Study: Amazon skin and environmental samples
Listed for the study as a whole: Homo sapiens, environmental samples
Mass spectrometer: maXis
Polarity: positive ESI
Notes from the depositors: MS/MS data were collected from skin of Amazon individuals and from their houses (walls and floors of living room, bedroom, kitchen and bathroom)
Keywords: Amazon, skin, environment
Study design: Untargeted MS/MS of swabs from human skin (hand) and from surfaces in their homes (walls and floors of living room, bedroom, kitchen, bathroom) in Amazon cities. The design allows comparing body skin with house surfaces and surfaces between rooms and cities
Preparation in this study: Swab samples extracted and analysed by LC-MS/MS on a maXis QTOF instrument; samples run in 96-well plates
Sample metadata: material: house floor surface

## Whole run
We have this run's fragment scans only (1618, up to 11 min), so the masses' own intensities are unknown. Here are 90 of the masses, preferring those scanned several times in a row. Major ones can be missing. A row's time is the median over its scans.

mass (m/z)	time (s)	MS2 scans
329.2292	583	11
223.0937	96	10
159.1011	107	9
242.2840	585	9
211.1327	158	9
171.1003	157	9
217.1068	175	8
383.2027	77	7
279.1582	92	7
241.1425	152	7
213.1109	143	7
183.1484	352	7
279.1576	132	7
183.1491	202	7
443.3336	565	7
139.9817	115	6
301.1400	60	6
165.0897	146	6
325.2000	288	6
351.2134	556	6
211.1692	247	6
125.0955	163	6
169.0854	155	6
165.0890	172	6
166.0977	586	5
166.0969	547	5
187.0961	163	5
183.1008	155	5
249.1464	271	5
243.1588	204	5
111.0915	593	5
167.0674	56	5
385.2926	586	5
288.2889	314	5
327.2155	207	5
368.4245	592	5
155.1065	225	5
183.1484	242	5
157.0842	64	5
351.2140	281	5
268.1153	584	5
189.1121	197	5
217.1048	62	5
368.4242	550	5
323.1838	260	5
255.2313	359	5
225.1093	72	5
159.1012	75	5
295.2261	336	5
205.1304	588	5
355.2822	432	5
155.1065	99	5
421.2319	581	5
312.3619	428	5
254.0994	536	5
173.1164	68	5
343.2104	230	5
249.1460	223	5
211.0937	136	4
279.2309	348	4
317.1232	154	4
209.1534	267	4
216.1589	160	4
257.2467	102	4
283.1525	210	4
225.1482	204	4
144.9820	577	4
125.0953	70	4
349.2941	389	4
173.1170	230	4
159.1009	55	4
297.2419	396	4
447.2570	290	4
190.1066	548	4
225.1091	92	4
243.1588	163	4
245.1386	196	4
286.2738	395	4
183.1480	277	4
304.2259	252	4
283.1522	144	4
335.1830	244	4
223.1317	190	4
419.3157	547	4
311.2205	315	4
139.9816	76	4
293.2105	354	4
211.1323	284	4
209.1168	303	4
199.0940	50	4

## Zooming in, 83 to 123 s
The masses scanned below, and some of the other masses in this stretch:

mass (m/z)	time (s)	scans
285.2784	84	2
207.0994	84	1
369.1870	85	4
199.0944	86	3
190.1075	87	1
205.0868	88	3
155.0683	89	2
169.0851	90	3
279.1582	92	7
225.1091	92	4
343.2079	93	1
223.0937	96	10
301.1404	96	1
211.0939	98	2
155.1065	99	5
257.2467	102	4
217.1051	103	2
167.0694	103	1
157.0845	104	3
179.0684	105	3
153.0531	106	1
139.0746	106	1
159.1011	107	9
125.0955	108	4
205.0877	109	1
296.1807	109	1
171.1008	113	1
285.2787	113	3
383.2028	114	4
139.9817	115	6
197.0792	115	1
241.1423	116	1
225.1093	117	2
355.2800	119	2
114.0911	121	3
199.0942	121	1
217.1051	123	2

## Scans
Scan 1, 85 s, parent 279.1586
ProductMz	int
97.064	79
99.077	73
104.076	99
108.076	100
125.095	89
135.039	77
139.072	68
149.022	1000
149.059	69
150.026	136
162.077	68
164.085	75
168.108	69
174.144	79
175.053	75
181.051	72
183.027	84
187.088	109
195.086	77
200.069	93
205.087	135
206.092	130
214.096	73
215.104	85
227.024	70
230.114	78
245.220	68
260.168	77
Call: Ion C16H23O4+, likely [M+H]+ of C16H22O4; structure open.

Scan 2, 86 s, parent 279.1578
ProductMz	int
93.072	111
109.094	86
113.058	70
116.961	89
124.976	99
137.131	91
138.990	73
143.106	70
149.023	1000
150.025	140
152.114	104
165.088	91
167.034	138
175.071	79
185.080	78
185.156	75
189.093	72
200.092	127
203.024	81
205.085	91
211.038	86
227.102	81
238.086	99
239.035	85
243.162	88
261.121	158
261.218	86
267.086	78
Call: Best ion formula, uncertain: C16H23O4+. Confidence 0.66. Class: Benzene and substituted derivatives.
Peak assignments:
205.085 = C12H13O3+ loss of C4H10O
185.080 = C9H13O4+ loss of C7H10
167.034 = C8H7O4+
149.023 = C8H5O3+

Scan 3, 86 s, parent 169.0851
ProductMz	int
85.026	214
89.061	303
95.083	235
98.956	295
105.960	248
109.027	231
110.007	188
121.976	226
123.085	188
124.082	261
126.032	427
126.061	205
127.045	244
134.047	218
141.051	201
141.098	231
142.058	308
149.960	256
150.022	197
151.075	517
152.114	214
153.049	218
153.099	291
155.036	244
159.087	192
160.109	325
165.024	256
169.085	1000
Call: Ion formula C9H13O3+; adduct and structure open. This scan alone may not settle the call. Some main peaks are unassigned, so the spectrum may be mixed.

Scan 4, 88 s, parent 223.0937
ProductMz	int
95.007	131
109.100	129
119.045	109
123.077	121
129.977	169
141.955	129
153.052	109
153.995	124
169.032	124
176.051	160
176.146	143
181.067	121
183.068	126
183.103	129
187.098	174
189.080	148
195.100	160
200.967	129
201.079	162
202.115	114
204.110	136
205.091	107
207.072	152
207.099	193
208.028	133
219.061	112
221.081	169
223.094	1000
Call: Best ion formula, uncertain: C10H16NaO4+. Some main peaks are unassigned, so the spectrum may be mixed.

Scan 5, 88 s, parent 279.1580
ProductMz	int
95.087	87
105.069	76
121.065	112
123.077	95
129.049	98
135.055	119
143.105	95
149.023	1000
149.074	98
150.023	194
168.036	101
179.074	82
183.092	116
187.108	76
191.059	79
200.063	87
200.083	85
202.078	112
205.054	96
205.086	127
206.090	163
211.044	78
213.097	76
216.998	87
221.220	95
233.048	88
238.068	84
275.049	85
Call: Ion C16H23O4+, likely [M+H]+ of C16H22O4; structure open. This scan alone may not settle the call. Confidence 0.82.
Ranked candidates for C16H22O4 [M+H]+:
Dibutyl phthalate, CCCCOC(=O)c1ccccc1C(=O)OCCCC: 21%
Butyl isobutyl phthalate, CCCCOC(=O)c1ccccc1C(=O)OCC(C)C: 7%
something else: 72%
Peak assignments:
205.086 = C12H13O3+ loss of C4H10O
149.023 = C8H5O3+
121.065 = C8H9O+
105.069 = C8H9+

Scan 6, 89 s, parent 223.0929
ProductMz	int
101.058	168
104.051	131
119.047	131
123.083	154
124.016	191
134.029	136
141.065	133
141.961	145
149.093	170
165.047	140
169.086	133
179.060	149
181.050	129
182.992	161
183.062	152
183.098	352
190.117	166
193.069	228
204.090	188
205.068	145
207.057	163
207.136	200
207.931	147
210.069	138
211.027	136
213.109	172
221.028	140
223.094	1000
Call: Best ion formula, uncertain: C10H16NaO4+. This scan alone may not settle the call. Some main peaks are unassigned, so the spectrum may be mixed.

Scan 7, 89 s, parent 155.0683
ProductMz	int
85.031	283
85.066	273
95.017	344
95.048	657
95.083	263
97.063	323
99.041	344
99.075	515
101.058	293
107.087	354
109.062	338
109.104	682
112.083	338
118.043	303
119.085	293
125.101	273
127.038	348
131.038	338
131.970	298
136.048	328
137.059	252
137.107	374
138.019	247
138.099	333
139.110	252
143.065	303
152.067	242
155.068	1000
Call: Best ion formula, uncertain: C6H12NaO3+. This spectrum alone may not be enough to confirm it. Some main peaks are unassigned, so the spectrum may be mixed.

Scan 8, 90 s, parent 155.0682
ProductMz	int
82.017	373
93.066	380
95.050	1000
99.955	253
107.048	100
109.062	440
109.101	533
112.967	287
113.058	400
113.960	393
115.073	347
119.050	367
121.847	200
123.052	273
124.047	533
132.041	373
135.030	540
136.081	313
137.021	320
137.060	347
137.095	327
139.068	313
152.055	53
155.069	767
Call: Best ion formula, uncertain: C6H12NaO3+.

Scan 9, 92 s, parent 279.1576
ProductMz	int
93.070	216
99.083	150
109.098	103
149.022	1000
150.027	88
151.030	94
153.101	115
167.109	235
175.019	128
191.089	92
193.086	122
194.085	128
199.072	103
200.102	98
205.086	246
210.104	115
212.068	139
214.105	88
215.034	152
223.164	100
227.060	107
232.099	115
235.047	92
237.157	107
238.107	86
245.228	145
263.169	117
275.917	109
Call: Ion formula C16H23O4+; adduct and structure open. This scan alone may not settle the call.

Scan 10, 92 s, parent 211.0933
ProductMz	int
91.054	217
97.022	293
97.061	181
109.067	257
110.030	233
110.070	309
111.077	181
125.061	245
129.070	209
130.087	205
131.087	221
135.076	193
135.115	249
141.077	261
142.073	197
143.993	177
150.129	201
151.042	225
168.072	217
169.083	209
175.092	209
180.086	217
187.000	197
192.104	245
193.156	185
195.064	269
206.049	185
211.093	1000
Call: Best ion formula, uncertain: C9H16NaO4+. This spectrum alone may not be enough to confirm it. Some main peaks are unassigned, so the spectrum may be mixed.

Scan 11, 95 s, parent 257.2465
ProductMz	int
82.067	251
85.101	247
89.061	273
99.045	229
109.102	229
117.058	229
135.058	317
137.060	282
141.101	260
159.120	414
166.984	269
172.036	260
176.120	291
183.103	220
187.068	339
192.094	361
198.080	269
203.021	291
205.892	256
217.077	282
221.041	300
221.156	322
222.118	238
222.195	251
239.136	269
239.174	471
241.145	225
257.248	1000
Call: Best ion formula, uncertain: C16H33O2+. This scan alone may not settle the call. Some main peaks are unassigned, so the spectrum may be mixed.

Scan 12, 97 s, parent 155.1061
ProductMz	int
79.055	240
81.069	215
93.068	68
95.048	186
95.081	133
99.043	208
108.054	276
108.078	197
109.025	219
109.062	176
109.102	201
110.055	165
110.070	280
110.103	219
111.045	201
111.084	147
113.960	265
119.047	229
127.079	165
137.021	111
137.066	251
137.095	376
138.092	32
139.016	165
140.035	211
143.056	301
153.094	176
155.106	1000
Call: Best ion formula, uncertain: C9H15O2+.

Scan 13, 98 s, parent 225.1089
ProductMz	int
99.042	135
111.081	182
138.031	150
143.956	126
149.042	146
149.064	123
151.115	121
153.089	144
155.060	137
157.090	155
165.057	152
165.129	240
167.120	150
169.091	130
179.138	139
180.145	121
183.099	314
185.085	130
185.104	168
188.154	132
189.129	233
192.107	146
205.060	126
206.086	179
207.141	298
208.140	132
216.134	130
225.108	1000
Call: Best ion formula, uncertain: C10H18NaO4+. This scan alone may not settle the call. Some main peaks are unassigned, so the spectrum may be mixed.

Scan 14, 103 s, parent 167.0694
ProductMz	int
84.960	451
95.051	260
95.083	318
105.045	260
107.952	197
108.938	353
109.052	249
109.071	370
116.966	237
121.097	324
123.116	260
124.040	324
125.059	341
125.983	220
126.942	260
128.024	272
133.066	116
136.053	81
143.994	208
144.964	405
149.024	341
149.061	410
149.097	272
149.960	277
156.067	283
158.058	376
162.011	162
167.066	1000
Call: Precursor loses C2H2O to 125.059. Low-mass fragments fit 124.040 C6H6NO2+. Formula: undetermined. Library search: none.

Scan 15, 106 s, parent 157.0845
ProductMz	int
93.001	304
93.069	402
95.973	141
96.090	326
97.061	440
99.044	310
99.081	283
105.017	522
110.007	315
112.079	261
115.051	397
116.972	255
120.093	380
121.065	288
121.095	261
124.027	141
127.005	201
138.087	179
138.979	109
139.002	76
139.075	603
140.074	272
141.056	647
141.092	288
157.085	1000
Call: Best ion formula, uncertain: C6H14NaO3+. This scan alone may not settle the call.

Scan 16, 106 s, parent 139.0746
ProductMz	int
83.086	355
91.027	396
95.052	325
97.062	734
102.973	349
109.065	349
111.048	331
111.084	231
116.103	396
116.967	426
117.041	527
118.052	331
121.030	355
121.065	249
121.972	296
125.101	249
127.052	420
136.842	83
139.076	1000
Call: Best ion formula, uncertain: C8H11O2+. This scan alone may not settle the call.

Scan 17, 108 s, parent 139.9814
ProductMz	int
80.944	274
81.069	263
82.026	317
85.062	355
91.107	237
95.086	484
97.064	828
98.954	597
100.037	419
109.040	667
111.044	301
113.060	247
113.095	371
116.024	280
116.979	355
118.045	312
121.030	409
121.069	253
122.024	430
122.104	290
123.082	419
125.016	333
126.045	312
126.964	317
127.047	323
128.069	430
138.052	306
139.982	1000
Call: Formula: undetermined. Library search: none.

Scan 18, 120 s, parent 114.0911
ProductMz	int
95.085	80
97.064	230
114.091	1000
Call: Ion formula C6H12NO+; adduct and structure open. Confidence 0.93.
Peak assignments:
114.091 = C6H12NO+ precursor
97.064 = C6H9O+ loss of NH3

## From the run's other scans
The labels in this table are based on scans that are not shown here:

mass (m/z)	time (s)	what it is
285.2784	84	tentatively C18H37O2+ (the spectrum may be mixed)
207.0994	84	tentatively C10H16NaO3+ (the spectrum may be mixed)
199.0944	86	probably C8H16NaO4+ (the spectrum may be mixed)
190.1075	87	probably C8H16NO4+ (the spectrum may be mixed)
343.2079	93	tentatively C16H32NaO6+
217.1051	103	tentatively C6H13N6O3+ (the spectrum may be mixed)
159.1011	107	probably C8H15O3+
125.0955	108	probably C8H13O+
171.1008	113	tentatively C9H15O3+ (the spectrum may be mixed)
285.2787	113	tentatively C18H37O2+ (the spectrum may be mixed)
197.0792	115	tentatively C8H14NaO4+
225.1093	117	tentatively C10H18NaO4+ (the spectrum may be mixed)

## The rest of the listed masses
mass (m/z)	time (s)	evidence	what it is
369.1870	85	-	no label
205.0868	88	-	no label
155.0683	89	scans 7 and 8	tentatively C6H12NaO3+ (the spectrum may be mixed)
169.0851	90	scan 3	probably C9H13O3+ (the spectrum may be mixed)
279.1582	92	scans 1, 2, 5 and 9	probably C16H22O4 [M+H]+
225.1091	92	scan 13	tentatively C10H18NaO4+ (the spectrum may be mixed)
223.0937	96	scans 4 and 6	tentatively C10H16NaO4+ (the spectrum may be mixed)
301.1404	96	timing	probably [M+Na]+ of the molecule that gives 279.1582 (C16H22O4)
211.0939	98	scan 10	tentatively C9H16NaO4+ (the spectrum may be mixed)
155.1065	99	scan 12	tentatively C9H15O2+
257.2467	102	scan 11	tentatively C16H33O2+ (the spectrum may be mixed)
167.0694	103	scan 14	no label
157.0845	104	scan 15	tentatively C6H14NaO3+
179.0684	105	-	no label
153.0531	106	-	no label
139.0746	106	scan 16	tentatively C8H11O2+
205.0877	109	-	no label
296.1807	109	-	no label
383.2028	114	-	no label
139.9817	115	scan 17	no label
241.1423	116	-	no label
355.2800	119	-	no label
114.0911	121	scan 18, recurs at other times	C6H12NO+ (perhaps background, or a peak's tail)
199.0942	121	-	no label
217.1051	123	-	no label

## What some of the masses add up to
- At 92 s, 2 masses probably come from one molecule, C16H22O4: 279.1582 [M+H]+ and 301.1404 [M+Na]+.